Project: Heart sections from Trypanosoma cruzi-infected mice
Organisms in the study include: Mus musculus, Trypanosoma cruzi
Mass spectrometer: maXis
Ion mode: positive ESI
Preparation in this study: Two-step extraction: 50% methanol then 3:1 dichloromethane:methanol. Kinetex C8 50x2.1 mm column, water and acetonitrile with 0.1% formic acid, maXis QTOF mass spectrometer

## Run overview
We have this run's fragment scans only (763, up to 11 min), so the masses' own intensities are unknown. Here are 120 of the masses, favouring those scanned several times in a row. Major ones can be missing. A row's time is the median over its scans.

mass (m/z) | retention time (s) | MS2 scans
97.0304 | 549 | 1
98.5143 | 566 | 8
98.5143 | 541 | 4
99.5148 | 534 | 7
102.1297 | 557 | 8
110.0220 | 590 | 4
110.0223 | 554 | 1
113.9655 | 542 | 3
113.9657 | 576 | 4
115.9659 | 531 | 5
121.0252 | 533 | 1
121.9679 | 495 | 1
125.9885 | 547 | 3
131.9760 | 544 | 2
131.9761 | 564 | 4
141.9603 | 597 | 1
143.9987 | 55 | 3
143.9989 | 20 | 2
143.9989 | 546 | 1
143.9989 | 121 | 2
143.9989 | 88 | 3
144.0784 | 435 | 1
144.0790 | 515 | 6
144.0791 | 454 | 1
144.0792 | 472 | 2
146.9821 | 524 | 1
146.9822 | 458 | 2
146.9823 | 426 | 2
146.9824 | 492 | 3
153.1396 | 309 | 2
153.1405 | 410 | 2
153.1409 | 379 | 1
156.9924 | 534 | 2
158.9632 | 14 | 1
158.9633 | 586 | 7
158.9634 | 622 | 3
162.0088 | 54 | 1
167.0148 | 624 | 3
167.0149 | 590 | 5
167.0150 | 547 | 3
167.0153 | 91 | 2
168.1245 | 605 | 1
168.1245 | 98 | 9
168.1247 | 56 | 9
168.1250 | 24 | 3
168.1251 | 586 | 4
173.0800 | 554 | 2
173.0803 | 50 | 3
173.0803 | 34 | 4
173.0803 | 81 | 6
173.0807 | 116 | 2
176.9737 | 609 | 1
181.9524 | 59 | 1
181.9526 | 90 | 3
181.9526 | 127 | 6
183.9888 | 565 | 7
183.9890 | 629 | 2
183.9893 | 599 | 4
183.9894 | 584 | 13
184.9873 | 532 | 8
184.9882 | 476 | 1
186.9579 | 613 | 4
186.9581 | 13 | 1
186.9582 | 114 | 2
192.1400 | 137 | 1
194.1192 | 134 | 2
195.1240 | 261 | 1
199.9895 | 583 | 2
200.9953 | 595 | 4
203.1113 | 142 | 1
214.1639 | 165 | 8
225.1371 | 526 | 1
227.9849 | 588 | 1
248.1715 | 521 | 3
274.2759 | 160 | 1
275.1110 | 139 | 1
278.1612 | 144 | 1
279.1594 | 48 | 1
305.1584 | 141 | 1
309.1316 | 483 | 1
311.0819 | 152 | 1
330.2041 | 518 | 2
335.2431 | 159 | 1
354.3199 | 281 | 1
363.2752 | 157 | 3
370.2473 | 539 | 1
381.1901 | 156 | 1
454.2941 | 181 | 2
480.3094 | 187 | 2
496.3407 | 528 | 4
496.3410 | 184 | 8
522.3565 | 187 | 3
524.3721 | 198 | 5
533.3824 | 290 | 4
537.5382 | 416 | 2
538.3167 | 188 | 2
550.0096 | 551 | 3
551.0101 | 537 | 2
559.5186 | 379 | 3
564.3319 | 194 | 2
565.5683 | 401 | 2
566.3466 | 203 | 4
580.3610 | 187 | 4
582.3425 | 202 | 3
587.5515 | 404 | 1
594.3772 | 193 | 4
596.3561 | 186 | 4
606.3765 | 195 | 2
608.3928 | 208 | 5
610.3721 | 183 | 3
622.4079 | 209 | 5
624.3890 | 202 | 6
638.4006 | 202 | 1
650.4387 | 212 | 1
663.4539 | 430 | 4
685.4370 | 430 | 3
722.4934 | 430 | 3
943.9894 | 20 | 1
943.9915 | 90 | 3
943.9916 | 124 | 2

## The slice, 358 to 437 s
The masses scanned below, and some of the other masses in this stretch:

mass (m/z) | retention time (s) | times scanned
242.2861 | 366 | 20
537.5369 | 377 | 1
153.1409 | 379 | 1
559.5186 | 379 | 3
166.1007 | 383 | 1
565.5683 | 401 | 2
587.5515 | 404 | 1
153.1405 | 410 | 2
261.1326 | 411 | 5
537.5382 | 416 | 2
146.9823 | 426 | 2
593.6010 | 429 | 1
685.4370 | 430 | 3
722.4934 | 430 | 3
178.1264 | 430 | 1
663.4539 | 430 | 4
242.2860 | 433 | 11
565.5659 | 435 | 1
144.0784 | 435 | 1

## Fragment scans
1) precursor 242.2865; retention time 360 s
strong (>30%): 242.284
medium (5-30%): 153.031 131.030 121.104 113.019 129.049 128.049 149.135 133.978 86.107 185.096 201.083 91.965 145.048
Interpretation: Best ion formula, uncertain: C16H36N+. A better scan would help confirm this.

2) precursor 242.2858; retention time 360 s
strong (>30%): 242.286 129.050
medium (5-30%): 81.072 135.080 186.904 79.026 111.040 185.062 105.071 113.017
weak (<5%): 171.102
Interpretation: Best ion formula, uncertain: C16H36N+. A better scan would help confirm this.

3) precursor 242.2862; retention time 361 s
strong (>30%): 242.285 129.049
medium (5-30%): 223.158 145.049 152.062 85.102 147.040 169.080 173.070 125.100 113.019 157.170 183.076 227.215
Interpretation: Best ion formula, uncertain: C16H36N+. A better scan would help confirm this.

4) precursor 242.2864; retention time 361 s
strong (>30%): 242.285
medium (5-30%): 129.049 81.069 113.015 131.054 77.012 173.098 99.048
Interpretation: Best ion formula, uncertain: C16H36N+. A better scan would help confirm this.

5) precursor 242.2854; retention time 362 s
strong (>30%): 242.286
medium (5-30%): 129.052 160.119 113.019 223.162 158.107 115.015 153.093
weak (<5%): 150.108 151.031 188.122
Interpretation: Best ion formula, uncertain: C16H36N+. A better scan would help confirm this.

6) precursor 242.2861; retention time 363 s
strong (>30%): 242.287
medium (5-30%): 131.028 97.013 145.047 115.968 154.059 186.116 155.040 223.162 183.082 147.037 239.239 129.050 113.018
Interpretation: Best ion formula, uncertain: C16H36N+. A better scan would help confirm this.

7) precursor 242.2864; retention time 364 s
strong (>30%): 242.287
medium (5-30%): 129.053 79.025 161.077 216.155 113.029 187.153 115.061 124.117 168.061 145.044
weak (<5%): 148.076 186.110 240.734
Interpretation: Best ion formula, uncertain: C16H36N+. A better scan would help confirm this.

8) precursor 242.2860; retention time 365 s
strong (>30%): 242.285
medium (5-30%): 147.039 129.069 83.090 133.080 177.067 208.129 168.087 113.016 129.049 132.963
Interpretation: The ion is C16H36N+. A better scan would help confirm this.

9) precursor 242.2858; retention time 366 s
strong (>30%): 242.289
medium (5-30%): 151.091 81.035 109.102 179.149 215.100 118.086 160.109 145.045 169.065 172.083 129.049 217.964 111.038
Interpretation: Formula: undetermined. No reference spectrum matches.

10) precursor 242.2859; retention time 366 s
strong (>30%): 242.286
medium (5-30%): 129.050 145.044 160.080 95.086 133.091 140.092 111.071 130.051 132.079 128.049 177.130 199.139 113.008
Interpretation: Best ion formula, uncertain: C16H36N+. A better scan would help confirm this.

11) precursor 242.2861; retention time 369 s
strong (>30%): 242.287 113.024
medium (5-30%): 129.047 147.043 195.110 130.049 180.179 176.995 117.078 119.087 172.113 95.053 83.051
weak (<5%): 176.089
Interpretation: Best ion formula, uncertain: C16H36N+. A better scan would help confirm this. Much of the strong signal is not assigned to this ion.

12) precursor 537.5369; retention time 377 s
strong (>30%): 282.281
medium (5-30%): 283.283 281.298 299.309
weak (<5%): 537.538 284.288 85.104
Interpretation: [M+H]+ of C34H68N2O2; a weak lead is N-[2-(hexadecanoylamino)ethyl]hexadecanamide, CCCCCCCCCCCCCCCC(=O)NCCNC(=O)CCCCCCCCCCCCCCC or something close to it.
Peak formulas, by exact mass:
281.298 C18H37N2+
282.281 C18H36NO+
537.538 C34H69N2O2+ (precursor)

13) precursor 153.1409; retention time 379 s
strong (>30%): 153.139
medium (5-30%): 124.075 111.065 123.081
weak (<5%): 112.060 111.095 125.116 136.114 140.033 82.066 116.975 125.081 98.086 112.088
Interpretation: Mass differences fit NH3 to 136.114. Formula: undetermined. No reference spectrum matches.

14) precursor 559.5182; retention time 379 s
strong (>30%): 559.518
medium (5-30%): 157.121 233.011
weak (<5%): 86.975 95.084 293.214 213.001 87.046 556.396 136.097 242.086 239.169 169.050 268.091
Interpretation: Elutes with scan 12, and the two masses fit one molecule, C34H68N2O2, as [M+H]+ there and [M+Na]+ here. The ion is then C34H68N2NaO2+.

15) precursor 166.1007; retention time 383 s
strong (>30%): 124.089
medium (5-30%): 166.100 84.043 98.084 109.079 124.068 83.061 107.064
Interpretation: Mass differences fit C2H2O to 124.089. Formula: undetermined. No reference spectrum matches.

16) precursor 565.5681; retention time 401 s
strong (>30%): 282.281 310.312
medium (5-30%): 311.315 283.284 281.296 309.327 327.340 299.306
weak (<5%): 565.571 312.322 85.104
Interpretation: Likely N-[2-(hexadecanoylamino)ethyl]octadecanamide, CCCCCCCCCCCCCCCCCC(=O)NCCNC(=O)CCCCCCCCCCCCCCC or a close isomer (C36H72N2O2, [M+H]+).
Peak formulas, by exact mass:
281.296 C18H37N2+
282.281 C18H36NO+
299.306 C18H39N2O+
309.327 C20H41N2+
310.312 C20H40NO+
327.340 C20H43N2O+
565.571 C36H73N2O2+ (precursor)

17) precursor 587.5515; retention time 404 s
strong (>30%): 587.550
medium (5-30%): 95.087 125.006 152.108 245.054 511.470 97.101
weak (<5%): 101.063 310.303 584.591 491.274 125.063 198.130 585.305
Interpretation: Appears at about the same time as scan 16, and together they fit one molecule, C36H72N2O2, as [M+H]+ there and [M+Na]+ here. That would make the ion C36H72N2NaO2+.

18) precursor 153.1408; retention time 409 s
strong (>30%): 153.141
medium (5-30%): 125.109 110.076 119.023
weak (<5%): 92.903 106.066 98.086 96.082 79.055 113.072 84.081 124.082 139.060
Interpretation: Mass differences fit C2H4 to 125.109. Formula: undetermined. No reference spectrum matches.

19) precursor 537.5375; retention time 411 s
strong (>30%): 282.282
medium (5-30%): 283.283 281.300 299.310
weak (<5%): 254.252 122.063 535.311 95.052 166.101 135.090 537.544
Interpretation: [M+H]+ of C34H68N2O2; a weak lead is N-[2-(hexadecanoylamino)ethyl]hexadecanamide, CCCCCCCCCCCCCCCC(=O)NCCNC(=O)CCCCCCCCCCCCCCC or something close to it. A better scan would help confirm this.
Peak formulas, by exact mass:
282.282 C18H36NO+

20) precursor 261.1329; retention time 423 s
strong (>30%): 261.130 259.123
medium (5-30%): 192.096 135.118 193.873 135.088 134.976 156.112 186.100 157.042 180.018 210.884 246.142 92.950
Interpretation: Mass differences fit C2H5NO2 to 186.100. Formula: undetermined. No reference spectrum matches.

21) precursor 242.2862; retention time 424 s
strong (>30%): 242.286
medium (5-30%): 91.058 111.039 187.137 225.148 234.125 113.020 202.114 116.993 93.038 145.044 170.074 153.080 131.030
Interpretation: Best ion formula, uncertain: C16H36N+. A better scan would help confirm this. Much of the strong signal is not assigned to this ion.

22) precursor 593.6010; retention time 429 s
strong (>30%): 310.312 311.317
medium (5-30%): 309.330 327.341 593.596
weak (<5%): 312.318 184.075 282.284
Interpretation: Likely CCCCCCCCCCCCCCCCCC(=O)NCCNC(=O)CCCCCCCCCCCCCCCCC or a close isomer (C38H76N2O2, [M+H]+).
Peak formulas, by exact mass:
310.312 C20H40NO+
593.596 C38H77N2O2+ (precursor)

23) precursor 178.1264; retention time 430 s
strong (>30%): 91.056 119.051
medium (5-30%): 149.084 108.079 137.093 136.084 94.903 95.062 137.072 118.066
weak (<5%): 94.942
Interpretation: Tentative formulas, best first: C8H20NOS+ 0.22. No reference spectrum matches.

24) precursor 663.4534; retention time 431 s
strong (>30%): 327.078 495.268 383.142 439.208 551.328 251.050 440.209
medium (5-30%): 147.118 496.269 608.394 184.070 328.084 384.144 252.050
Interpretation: [M+H]+ of C42H63O4P; a weak lead is Tris(2,4-di-tert-butylphenyl)phosphate, CC(C)(C)c1ccc(OP(=O)(Oc2ccc(C(C)(C)C)cc2C(C)(C)C)Oc2ccc(C(C)(C)C)cc2C(C)(C)C)c(C(C)(C)C)c1 or something close to it.
Peak formulas, by exact mass:
147.118 C11H15+
383.142 C22H24O4P+
439.208 C26H32O4P+
495.268 C30H40O4P+
551.328 C34H48O4P+
Possible structures for C42H63O4P [M+H]+ (probability):
Tris(2,4-di-tert-butylphenyl)phosphate, CC(C)(C)c1ccc(OP(=O)(Oc2ccc(C(C)(C)C)cc2C(C)(C)C)Oc2ccc(C(C)(C)C)cc2C(C)(C)C)c(C(C)(C)C)c1, p=0.40
tris[2-(2,4,4-trimethylpentan-2-yl)phenyl] phosphate, CC(C)(C)CC(C)(C)c1ccccc1OP(=O)(Oc1ccccc1C(C)(C)CC(C)(C)C)Oc1ccccc1C(C)(C)CC(C)(C)C, p=0.07
tris(3,4-ditert-butylphenyl) phosphate, CC(C)(C)c1ccc(OP(=O)(Oc2ccc(C(C)(C)C)c(C(C)(C)C)c2)Oc2ccc(C(C)(C)C)c(C(C)(C)C)c2)cc1C(C)(C)C, p=0.05
tris[4-(2-methylheptan-2-yl)phenyl] phosphate, CCCCCC(C)(C)c1ccc(OP(=O)(Oc2ccc(C(C)(C)CCCCC)cc2)Oc2ccc(C(C)(C)CCCCC)cc2)cc1, p=0.05
tris[4-(2,4,4-trimethylpentan-2-yl)phenyl] phosphate, CC(C)(C)CC(C)(C)c1ccc(OP(=O)(Oc2ccc(C(C)(C)CC(C)(C)C)cc2)Oc2ccc(C(C)(C)CC(C)(C)C)cc2)cc1, p=0.04
something else, p=0.39

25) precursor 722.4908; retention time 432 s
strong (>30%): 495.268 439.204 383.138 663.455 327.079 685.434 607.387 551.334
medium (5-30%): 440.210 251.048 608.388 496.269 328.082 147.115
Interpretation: Best ion formula, uncertain: C37H73NO10P+. A better scan would help confirm this.

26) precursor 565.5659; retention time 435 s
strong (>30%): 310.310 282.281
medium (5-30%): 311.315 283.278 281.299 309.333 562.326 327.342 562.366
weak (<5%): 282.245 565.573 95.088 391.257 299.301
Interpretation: Likely N-[2-(hexadecanoylamino)ethyl]octadecanamide, CCCCCCCCCCCCCCCCCC(=O)NCCNC(=O)CCCCCCCCCCCCCCC or a close isomer (C36H72N2O2, [M+H]+). Class: Fatty Acyls. A better scan would help confirm this.
Peak formulas, by exact mass:
282.245 C17H32NO2+
282.281 C18H36NO+
310.310 C20H40NO+
565.573 C36H73N2O2+ (precursor)

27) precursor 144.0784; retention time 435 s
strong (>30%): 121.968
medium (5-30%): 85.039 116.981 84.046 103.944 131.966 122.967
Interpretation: Formula: undetermined. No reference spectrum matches.

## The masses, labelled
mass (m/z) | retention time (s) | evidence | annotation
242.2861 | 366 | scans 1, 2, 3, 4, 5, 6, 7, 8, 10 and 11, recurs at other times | tentatively C16H36N+ (perhaps background, or a peak's tail)
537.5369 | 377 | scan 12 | tentatively N-[2-(hexadecanoylamino)ethyl]hexadecanamide or an isomer, C34H68N2O2 [M+H]+, usually a lab contaminant
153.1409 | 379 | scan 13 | unlabelled
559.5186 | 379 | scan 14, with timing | probably [M+Na]+ of the molecule that gives 537.5369 (tentatively N-[2-(hexadecanoylamino)ethyl]hexadecanamide or an isomer), usually a lab contaminant
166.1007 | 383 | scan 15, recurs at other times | unlabelled (perhaps background, or a peak's tail)
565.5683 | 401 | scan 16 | likely N-[2-(hexadecanoylamino)ethyl]octadecanamide or an isomer, C36H72N2O2 [M+H]+, usually a lab contaminant
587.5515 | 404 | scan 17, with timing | probably [M+Na]+ of the molecule that gives 565.5683 (likely N-[2-(hexadecanoylamino)ethyl]octadecanamide or an isomer), usually a lab contaminant
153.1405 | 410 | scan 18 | unlabelled
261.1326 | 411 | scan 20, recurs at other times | unlabelled (perhaps background, or a peak's tail)
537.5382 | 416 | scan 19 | tentatively N-[2-(hexadecanoylamino)ethyl]hexadecanamide or an isomer, C34H68N2O2 [M+H]+, usually a lab contaminant
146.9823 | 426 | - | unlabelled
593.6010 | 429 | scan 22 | likely CCCCCCCCCCCCCCCCCC(=O)NCCNC(=O)CCCCCCCCCCCCCCCCC or an isomer, C38H76N2O2 [M+H]+, usually a lab contaminant
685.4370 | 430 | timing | probably [M+Na]+ of the molecule that gives 663.4539 (tentatively Tris(2,4-di-tert-butylphenyl)phosphate or an isomer), usually a lab contaminant
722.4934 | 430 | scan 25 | tentatively C37H73NO10P+
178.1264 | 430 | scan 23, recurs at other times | unlabelled (perhaps background, or a peak's tail)
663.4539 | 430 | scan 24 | tentatively Tris(2,4-di-tert-butylphenyl)phosphate or an isomer, C42H63O4P [M+H]+, usually a lab contaminant
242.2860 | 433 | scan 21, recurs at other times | tentatively C16H36N+ (the spectrum may be mixed) (perhaps background, or a peak's tail)
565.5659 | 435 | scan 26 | likely N-[2-(hexadecanoylamino)ethyl]octadecanamide or an isomer, C36H72N2O2 [M+H]+, usually a lab contaminant
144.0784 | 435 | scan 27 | unlabelled

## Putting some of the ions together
- At 377 s, 2 masses probably come from one molecule, tentatively N-[2-(hexadecanoylamino)ethyl]hexadecanamide or an isomer (C34H68N2O2), usually a lab contaminant: 537.5369 [M+H]+ and 559.5186 [M+Na]+.
- At 401 s, 2 masses probably come from one molecule, likely N-[2-(hexadecanoylamino)ethyl]octadecanamide or an isomer (C36H72N2O2), usually a lab contaminant: 565.5683 [M+H]+ and 587.5515 [M+Na]+.
- At 430 s, 2 masses probably come from one molecule, tentatively Tris(2,4-di-tert-butylphenyl)phosphate or an isomer (C42H63O4P), usually a lab contaminant: 663.4539 [M+H]+ and 685.4370 [M+Na]+.